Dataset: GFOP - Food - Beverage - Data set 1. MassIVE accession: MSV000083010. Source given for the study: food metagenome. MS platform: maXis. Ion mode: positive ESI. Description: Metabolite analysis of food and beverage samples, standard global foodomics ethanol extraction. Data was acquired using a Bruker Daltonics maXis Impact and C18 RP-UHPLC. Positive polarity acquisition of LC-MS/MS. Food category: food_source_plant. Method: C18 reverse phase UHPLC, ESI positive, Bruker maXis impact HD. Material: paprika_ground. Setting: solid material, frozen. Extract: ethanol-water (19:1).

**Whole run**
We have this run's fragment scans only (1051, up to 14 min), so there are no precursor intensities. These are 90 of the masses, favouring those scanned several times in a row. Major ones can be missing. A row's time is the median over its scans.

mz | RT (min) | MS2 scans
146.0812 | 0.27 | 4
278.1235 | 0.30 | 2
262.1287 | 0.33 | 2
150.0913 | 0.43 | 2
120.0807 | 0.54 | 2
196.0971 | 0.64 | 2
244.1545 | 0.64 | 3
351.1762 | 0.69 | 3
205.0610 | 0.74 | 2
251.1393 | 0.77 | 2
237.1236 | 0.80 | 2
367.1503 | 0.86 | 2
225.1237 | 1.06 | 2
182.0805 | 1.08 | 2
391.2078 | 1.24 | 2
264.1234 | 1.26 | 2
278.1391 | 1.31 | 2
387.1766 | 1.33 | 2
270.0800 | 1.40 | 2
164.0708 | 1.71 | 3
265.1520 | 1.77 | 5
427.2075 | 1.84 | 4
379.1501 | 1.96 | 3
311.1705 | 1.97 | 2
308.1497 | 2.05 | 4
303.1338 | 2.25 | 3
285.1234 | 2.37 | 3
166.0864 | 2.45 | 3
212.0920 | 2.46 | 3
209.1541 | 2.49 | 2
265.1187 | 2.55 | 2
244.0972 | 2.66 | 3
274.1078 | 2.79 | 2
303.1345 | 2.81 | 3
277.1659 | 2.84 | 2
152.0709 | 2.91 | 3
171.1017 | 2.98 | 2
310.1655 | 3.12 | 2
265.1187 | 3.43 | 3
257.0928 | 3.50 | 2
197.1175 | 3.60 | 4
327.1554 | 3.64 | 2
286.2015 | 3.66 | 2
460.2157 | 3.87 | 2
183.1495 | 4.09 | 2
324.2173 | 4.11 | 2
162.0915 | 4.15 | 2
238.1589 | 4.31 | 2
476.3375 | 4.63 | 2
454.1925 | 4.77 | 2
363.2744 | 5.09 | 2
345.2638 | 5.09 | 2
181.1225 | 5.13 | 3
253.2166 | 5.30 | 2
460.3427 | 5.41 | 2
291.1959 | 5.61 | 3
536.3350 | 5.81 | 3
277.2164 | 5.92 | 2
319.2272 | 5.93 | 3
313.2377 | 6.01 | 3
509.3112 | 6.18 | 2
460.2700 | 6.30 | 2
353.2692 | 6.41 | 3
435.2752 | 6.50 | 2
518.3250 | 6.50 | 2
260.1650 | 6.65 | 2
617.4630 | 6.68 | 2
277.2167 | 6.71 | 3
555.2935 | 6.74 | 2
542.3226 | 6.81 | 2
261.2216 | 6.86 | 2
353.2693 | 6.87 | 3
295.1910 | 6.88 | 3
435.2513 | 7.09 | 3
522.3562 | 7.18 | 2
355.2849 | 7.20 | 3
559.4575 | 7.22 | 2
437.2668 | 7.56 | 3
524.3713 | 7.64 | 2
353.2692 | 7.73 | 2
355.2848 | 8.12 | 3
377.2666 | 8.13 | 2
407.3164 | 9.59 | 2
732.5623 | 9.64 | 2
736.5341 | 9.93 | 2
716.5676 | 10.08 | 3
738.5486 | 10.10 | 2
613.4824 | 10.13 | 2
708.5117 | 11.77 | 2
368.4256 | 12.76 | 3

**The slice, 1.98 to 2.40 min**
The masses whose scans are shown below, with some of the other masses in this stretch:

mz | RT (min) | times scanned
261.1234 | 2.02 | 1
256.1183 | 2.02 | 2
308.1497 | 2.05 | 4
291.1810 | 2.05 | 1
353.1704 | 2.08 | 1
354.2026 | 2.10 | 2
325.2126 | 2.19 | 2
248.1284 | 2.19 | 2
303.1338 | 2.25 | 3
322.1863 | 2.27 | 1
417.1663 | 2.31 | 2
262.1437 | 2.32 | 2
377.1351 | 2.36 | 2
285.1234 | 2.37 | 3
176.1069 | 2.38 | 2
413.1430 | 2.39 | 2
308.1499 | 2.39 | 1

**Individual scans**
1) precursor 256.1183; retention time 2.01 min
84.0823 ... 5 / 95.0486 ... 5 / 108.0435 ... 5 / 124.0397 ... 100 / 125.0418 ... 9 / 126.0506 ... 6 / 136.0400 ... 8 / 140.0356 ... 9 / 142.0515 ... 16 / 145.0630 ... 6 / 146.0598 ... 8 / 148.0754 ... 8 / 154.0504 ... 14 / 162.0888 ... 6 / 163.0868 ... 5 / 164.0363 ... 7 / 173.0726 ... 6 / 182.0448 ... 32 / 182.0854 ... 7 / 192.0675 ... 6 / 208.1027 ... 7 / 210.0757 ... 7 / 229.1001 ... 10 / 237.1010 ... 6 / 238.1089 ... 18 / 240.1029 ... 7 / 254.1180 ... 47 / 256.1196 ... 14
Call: Ion formula probably C12H18NO5+. Confidence 0.59.
Peaks:
  m/z 210.0757 C10H12NO4+ (loss of C2H6O)
  m/z 182.0448 C8H8NO4+ (loss of C4H10O)
  m/z 154.0504 C7H8NO3+
  m/z 148.0754 C9H10NO+
  m/z 146.0598 C9H8NO+
  m/z 136.0400 C7H6NO2+
  m/z 124.0397 C6H6NO2+
  m/z 108.0435 C6H6NO+
  m/z 95.0486 C6H7O+

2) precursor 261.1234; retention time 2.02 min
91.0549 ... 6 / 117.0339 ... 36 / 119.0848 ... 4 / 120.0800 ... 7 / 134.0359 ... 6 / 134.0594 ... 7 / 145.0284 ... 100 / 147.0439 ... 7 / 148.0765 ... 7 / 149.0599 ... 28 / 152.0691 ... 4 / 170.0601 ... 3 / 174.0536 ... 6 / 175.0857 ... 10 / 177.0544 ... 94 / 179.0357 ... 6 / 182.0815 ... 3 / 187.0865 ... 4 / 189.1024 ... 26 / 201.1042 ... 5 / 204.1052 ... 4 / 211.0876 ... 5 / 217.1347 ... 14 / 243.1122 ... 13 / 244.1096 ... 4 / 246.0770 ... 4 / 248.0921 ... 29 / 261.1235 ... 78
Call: The ion is C14H17N2O3+. Confidence 0.94.
Peaks:
  m/z 261.1235 precursor
  m/z 243.1122 C14H15N2O2+ (loss of H2O)
  m/z 211.0876 C13H11N2O+
  m/z 189.1024 C11H13N2O+ (loss of C3H4O2)
  m/z 177.0544 C10H9O3+ (loss of C4H8N2)
  m/z 175.0857 C10H11N2O+ (loss of C4H6O2)
  m/z 149.0599 C9H9O2+
  m/z 148.0765 C9H10NO+
  m/z 147.0439 C9H7O2+
  m/z 145.0284 C9H5O2+
  m/z 134.0594 C8H8NO+
  m/z 120.0800 C8H10N+
  m/z 117.0339 C8H5O+
  m/z 91.0549 C7H7+

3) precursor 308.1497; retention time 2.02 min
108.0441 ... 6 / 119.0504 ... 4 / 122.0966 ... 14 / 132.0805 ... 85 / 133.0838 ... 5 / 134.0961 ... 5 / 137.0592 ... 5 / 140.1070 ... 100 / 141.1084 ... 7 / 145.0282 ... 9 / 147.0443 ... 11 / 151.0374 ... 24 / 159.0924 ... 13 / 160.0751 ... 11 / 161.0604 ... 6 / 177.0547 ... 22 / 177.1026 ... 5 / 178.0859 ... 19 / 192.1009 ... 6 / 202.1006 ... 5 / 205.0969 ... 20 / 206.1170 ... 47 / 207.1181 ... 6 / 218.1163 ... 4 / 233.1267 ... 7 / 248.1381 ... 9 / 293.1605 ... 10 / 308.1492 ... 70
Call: Likely formula C16H21NO5 ([M+H]+, ion C16H22NO5+). Confidence 0.96. Class: Benzene and substituted derivatives.
Structure candidates for C16H21NO5 [M+H]+, most likely first:
  COc1cc(C(=O)OC2CC3CC(O)C(C2)N3C)ccc1O (in silico): 0.05
  COc1ccc(C(=O)OC2CC3CC(O)C(C2)N3C)cc1O (in silico): 0.05
  none of these: 0.90
Peaks:
  m/z 308.1492 precursor
  m/z 206.1170 C12H16NO2+
  m/z 178.0859 C10H12NO2+
  m/z 177.0547 C10H9O3+
  m/z 161.0604 C10H9O2+
  m/z 160.0751 C10H10NO+
  m/z 147.0443 C9H7O2+
  m/z 145.0282 C9H5O2+
  m/z 140.1070 C8H14NO+
  m/z 137.0592 C8H9O2+
  m/z 134.0961 C9H12N+
  m/z 132.0805 C9H10N+
  m/z 122.0966 C8H12N+
  m/z 108.0441 C6H6NO+

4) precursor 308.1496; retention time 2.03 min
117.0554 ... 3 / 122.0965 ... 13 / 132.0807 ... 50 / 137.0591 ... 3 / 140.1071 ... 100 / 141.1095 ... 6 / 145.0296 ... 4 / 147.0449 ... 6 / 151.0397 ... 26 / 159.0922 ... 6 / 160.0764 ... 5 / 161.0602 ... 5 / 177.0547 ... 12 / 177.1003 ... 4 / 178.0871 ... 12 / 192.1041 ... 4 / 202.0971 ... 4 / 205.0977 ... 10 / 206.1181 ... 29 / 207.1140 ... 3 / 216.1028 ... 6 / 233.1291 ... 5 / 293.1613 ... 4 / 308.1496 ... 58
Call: Likely formula C16H21NO5 ([M+H]+, ion C16H22NO5+). Confidence 0.98. Class: Benzene and substituted derivatives.
Structure candidates for C16H21NO5 [M+H]+, most likely first:
  COc1cc(C(=O)OC2CC3CC(O)C(C2)N3C)ccc1O (in silico): 0.05
  COc1ccc(C(=O)OC2CC3CC(O)C(C2)N3C)cc1O (in silico): 0.05
  none of these: 0.90
Peaks:
  m/z 308.1496 precursor
  m/z 216.1028 C13H14NO2+ (loss of C3H8O3)
  m/z 206.1181 C12H16NO2+
  m/z 178.0871 C10H12NO2+
  m/z 177.0547 C10H9O3+
  m/z 161.0602 C10H9O2+
  m/z 160.0764 C10H10NO+
  m/z 151.0397 C8H7O3+
  m/z 147.0449 C9H7O2+
  m/z 140.1071 C8H14NO+
  m/z 132.0807 C9H10N+
  m/z 122.0965 C8H12N+

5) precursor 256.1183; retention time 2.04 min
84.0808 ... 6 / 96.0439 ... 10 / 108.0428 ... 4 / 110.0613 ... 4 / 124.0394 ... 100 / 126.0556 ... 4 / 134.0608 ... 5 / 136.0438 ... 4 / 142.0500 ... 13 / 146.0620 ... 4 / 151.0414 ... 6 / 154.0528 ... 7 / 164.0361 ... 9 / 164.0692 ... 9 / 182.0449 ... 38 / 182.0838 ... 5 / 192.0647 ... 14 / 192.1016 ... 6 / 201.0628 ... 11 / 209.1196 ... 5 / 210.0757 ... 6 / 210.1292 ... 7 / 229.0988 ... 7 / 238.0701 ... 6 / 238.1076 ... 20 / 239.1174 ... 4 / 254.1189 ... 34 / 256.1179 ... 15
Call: Ion formula probably C12H18NO5+. Confidence 0.59.
Peaks:
  m/z 256.1179 precursor
  m/z 238.1076 C12H16NO4+ (loss of H2O)
  m/z 210.0757 C10H12NO4+ (loss of C2H6O)
  m/z 201.0628 C8H11NO5+•
  m/z 192.1016 C11H14NO2+ (loss of CH2O2 + H2O)
  m/z 192.0647 C10H10NO3+
  m/z 182.0449 C8H8NO4+ (loss of C4H10O)
  m/z 142.0500 C6H8NO3+
  m/z 134.0608 C8H8NO+
  m/z 126.0556 C6H8NO2+
  m/z 124.0394 C6H6NO2+
  m/z 96.0439 C5H6NO+
  m/z 84.0808 C5H10N+

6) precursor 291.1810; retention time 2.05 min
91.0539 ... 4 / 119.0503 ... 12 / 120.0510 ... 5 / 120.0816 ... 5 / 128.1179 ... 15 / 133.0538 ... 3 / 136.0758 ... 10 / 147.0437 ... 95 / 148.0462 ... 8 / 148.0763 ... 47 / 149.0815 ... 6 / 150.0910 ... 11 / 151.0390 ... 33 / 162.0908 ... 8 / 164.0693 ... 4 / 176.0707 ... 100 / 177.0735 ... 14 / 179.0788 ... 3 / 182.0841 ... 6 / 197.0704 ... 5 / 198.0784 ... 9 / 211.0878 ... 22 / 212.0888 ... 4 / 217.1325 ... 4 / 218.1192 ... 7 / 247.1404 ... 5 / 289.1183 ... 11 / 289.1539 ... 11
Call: Low-mass fragments fit 150.0910 C9H12NO+, 136.0758 C8H10NO+, 128.1179 C6H14N3+. No formula scored well. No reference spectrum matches.

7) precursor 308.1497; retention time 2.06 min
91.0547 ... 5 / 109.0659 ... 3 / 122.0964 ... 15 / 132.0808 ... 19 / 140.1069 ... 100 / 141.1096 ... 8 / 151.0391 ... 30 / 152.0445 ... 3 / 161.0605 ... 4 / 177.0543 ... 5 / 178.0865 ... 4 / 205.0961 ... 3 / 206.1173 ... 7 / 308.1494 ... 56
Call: Likely formula C16H21NO5 ([M+H]+, ion C16H22NO5+). Confidence 0.98.
Structure candidates for C16H21NO5 [M+H]+, most likely first:
  COc1cc(C(=O)OC2CC3CC(O)C(C2)N3C)ccc1O (in silico): 0.05
  COc1ccc(C(=O)OC2CC3CC(O)C(C2)N3C)cc1O (in silico): 0.05
  none of these: 0.90
Peaks:
  m/z 308.1494 precursor
  m/z 206.1173 C12H16NO2+
  m/z 177.0543 C10H9O3+
  m/z 151.0391 C8H7O3+
  m/z 140.1069 C8H14NO+
  m/z 132.0808 C9H10N+
  m/z 122.0964 C8H12N+
  m/z 91.0547 C7H7+

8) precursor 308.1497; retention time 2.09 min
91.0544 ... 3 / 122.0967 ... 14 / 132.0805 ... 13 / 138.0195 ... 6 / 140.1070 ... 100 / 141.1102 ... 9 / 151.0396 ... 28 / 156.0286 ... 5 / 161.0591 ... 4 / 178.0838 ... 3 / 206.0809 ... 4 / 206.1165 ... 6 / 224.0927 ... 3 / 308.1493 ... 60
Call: Likely formula C16H21NO5 ([M+H]+, ion C16H22NO5+). Confidence 0.97. Class: Benzene and substituted derivatives.
Structure candidates for C16H21NO5 [M+H]+, most likely first:
  COc1cc(C(=O)OC2CC3CC(O)C(C2)N3C)ccc1O (in silico): 0.05
  COc1ccc(C(=O)OC2CC3CC(O)C(C2)N3C)cc1O (in silico): 0.05
  none of these: 0.90
Peaks:
  m/z 308.1493 precursor
  m/z 206.0809 C11H12NO3+
  m/z 156.0286 C6H6NO4+
  m/z 151.0396 C8H7O3+
  m/z 140.1070 C8H14NO+
  m/z 138.0195 C6H4NO3+
  m/z 132.0805 C9H10N+
  m/z 122.0967 C8H12N+

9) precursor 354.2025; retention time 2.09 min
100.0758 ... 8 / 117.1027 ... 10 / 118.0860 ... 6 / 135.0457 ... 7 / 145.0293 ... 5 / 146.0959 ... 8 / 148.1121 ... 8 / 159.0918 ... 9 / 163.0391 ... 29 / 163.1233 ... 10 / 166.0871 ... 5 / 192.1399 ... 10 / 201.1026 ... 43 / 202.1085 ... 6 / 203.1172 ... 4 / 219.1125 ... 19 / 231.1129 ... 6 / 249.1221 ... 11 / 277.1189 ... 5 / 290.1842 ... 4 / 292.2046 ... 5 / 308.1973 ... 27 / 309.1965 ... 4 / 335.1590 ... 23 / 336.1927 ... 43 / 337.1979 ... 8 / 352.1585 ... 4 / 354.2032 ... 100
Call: Likely formula C17H27N3O5 ([M+H]+, ion C17H28N3O5+). Confidence 0.78.
Peaks:
  m/z 354.2032 precursor
  m/z 336.1927 C17H26N3O4+ (loss of H2O)
  m/z 308.1973 C16H26N3O3+ (loss of CH2O2)
  m/z 277.1189 C14H17N2O4+
  m/z 219.1125 C12H15N2O2+
  m/z 203.1172 C12H15N2O+
  m/z 166.0871 C9H12NO2+
  m/z 163.1233 C10H15N2+
  m/z 163.0391 C9H7O3+
  m/z 159.0918 C10H11N2+
  m/z 148.1121 C10H14N+
  m/z 146.0959 C10H12N+
  m/z 145.0293 C9H5O2+
  m/z 118.0860 C5H12NO2+
  m/z 117.1027 C5H13N2O+
  m/z 100.0758 C5H10NO+

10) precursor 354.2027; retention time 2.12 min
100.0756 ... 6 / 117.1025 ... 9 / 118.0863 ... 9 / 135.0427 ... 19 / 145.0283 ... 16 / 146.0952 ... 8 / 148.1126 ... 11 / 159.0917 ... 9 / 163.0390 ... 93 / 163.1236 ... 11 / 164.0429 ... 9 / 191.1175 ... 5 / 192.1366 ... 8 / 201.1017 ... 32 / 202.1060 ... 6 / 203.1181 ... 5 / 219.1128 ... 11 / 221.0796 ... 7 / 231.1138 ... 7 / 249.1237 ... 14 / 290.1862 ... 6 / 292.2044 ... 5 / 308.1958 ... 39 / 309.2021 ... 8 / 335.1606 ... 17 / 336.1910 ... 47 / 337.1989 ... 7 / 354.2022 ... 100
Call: Likely formula C17H27N3O5 ([M+H]+, ion C17H28N3O5+). A better scan would help confirm this. Confidence 0.73.
Peaks:
  m/z 354.2022 precursor
  m/z 336.1910 C17H26N3O4+ (loss of H2O)
  m/z 308.1958 C16H26N3O3+ (loss of CH2O2)
  m/z 290.1862 C16H24N3O2+ (loss of CH2O2 + H2O)
  m/z 249.1237 C13H17N2O3+
  m/z 219.1128 C12H15N2O2+
  m/z 203.1181 C12H15N2O+
  m/z 191.1175 C11H15N2O+
  m/z 163.1236 C10H15N2+
  m/z 163.0390 C9H7O3+
  m/z 159.0917 C10H11N2+
  m/z 148.1126 C10H14N+
  m/z 145.0283 C9H5O2+
  m/z 135.0427 C6H5N3O+•
  m/z 118.0863 C5H12NO2+
  m/z 117.1025 C5H13N2O+
  m/z 100.0756 C5H10NO+

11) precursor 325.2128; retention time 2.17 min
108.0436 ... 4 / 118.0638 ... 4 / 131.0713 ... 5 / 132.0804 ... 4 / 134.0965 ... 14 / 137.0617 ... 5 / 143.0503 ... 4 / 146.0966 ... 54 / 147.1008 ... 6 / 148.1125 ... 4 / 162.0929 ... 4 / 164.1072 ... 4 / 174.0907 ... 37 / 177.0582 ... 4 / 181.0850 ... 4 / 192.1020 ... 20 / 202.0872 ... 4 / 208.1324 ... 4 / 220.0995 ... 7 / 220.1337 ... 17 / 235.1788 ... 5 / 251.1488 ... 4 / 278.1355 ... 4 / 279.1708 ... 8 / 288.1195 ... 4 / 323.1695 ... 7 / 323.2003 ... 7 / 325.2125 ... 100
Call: Ion formula probably C17H29N2O4+. Confidence 0.52.
Peaks:
  m/z 325.2125 precursor
  m/z 279.1708 C15H23N2O3+ (loss of C2H6O)
  m/z 220.1337 C13H18NO2+
  m/z 208.1324 C12H18NO2+
  m/z 192.1020 C11H14NO2+
  m/z 181.0850 C10H13O3+
  m/z 174.0907 C11H12NO+
  m/z 164.1072 C10H14NO+
  m/z 148.1125 C10H14N+
  m/z 146.0966 C10H12N+
  m/z 134.0965 C9H12N+
  m/z 132.0804 C9H10N+
  m/z 131.0713 C6H11O3+
  m/z 108.0436 C6H6NO+

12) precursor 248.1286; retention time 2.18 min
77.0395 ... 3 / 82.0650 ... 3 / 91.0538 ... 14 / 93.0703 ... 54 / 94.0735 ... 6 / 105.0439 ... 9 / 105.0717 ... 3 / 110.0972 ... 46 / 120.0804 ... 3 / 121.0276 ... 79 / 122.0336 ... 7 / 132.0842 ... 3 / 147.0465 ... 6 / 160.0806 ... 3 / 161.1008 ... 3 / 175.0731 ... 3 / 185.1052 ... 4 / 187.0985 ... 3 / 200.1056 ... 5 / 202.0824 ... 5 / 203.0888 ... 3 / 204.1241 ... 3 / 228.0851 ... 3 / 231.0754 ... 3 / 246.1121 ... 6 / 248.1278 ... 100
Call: Ion formula probably C14H18NO3+. This ion alone may not settle the call. Confidence 0.83.
Peaks:
  m/z 248.1278 precursor
  m/z 121.0276 C7H5O2+
  m/z 110.0972 C7H12N+
  m/z 93.0703 C7H9+
  m/z 91.0538 C7H7+
  m/z 77.0395 C6H5+

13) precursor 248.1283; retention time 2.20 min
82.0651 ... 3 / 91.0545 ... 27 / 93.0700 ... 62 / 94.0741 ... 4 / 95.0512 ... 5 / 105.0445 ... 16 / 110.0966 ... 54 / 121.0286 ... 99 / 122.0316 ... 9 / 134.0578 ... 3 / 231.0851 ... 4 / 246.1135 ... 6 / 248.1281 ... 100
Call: Likely formula C14H17NO3 ([M+H]+, ion C14H18NO3+). Confidence 0.96.
Structure candidates for C14H17NO3 [M+H]+, most likely first:
  [(1S,5R)-8-azabicyclo[3.2.1]octan-3-yl] 4-hydroxybenzoate, O=C(OC1CC2CCC(C1)N2)c1ccc(O)cc1 (in silico): 0.10
  O=C(OC1CC2CCC(C1)N2)c1cccc(O)c1 (in silico): 0.06
  O=C(OC1CC2CCC(C1)N2)c1ccccc1O (in silico): 0.03
  none of these: 0.81
Peaks:
  m/z 248.1281 precursor
  m/z 121.0286 C7H5O2+
  m/z 110.0966 C7H12N+
  m/z 93.0700 C7H9+
  m/z 91.0545 C7H7+

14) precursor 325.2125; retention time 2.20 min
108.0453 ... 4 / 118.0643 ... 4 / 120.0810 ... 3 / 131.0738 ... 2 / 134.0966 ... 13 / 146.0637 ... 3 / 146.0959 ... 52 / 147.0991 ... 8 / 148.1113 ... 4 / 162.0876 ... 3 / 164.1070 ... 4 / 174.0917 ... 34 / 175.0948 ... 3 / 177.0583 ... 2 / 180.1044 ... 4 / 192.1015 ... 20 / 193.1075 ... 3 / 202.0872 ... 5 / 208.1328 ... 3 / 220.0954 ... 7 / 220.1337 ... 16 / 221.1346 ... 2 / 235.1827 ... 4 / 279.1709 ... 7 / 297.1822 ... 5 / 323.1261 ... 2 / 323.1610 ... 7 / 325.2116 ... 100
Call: Ion formula probably C17H29N2O4+. Confidence 0.52.
Peaks:
  m/z 279.1709 C15H23N2O3+ (loss of C2H6O)
  m/z 220.1337 C13H18NO2+
  m/z 208.1328 C12H18NO2+
  m/z 192.1015 C11H14NO2+
  m/z 174.0917 C11H12NO+
  m/z 164.1070 C10H14NO+
  m/z 148.1113 C10H14N+
  m/z 146.0959 C10H12N+
  m/z 134.0966 C9H12N+
  m/z 120.0810 C8H10N+
  m/z 118.0643 C8H8N+
  m/z 108.0453 C6H6NO+

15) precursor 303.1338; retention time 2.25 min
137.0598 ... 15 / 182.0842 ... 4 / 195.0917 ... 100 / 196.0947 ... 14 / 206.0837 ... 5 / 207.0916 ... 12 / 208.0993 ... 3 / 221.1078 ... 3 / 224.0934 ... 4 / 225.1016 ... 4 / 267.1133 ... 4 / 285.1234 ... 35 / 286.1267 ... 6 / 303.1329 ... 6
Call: Tentatively Aspergillspin B, OCC(O)C(O)CC(O)c1nccc2c1[nH]c1ccccc12 (C16H18N2O4, [M+H]+). Confidence 0.63. Class: Harmala alkaloids.
Structure candidates for C16H18N2O4 [M+H]+, most likely first:
  Aspergillspin B, OCC(O)C(O)CC(O)c1nccc2c1[nH]c1ccccc12: 0.63
  none of these: 0.37
Peaks:
  m/z 303.1329 precursor
  m/z 285.1234 C16H17N2O3+ (loss of H2O)
  m/z 207.0916 C14H11N2+
  m/z 195.0917 C13H11N2+
  m/z 137.0598 C8H9O2+

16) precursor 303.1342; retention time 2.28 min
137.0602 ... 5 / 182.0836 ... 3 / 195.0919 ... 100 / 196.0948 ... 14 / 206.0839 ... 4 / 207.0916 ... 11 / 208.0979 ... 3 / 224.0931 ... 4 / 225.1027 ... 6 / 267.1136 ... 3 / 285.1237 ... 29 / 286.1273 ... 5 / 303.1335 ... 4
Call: Tentatively Aspergillspin B, OCC(O)C(O)CC(O)c1nccc2c1[nH]c1ccccc12 (C16H18N2O4, [M+H]+). Confidence 0.63. Class: Harmala alkaloids.
Structure candidates for C16H18N2O4 [M+H]+, most likely first:
  Aspergillspin B, OCC(O)C(O)CC(O)c1nccc2c1[nH]c1ccccc12: 0.63
  none of these: 0.37
Peaks:
  m/z 303.1335 precursor
  m/z 285.1237 C16H17N2O3+ (loss of H2O)
  m/z 225.1027 C14H13N2O+ (loss of C2H6O3)
  m/z 207.0916 C14H11N2+
  m/z 195.0919 C13H11N2+
  m/z 137.0602 C8H9O2+

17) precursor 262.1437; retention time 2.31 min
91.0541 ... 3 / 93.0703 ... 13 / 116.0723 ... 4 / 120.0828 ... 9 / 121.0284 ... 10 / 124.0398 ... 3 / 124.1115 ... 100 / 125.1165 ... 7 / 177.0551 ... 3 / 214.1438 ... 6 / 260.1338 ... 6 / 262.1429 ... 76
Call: [M+H]+ of C15H19NO3; a weak lead is Cochlearine, CN1C2CCC1CC(OC(=O)c1cccc(O)c1)C2 or something close to it. Confidence 0.52.
Structure candidates for C15H19NO3 [M+H]+, most likely first:
  Cochlearine, CN1C2CCC1CC(OC(=O)c1cccc(O)c1)C2: 0.38
  O-(4-Hydroxybenzoyl)tropine, CN1C2CCC1CC(OC(=O)c1ccc(O)cc1)C2: 0.30
  none of these: 0.32
Peaks:
  m/z 262.1429 precursor
  m/z 124.1115 C8H14N+
  m/z 121.0284 C7H5O2+
  m/z 93.0703 C7H9+

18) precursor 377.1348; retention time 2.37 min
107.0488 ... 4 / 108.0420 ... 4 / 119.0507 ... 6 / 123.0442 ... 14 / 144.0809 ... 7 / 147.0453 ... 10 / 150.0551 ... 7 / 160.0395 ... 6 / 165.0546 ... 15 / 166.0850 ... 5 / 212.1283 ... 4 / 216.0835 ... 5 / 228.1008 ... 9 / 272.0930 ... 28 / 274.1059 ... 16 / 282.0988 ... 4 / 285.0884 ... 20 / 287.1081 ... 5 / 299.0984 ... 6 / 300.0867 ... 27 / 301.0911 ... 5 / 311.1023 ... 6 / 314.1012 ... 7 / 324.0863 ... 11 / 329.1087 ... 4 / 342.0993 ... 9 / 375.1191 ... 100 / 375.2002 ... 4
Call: Low-mass fragments fit 144.0809 C10H10N+, 123.0442 C7H7O2+. No formula scored well. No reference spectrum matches.

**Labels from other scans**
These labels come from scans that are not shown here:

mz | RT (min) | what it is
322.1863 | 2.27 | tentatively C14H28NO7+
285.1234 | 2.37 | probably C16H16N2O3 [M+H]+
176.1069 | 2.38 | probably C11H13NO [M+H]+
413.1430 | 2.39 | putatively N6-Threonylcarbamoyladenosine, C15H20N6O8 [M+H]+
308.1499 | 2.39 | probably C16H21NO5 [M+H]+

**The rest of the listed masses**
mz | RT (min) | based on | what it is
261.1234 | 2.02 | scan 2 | C14H17N2O3+
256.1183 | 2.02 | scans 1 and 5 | tentatively C12H18NO5+
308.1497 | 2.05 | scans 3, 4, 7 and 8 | probably C16H21NO5 [M+H]+
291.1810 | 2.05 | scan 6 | unassigned
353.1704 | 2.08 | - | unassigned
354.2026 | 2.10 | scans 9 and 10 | probably C17H27N3O5 [M+H]+
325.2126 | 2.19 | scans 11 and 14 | tentatively C17H29N2O4+
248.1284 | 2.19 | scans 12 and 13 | probably C14H17NO3 [M+H]+
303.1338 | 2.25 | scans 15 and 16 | tentatively Aspergillspin B, C16H18N2O4 [M+H]+
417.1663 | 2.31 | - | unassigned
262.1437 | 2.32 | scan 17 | tentatively Cochlearine or an isomer, C15H19NO3 [M+H]+
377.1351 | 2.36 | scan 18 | unassigned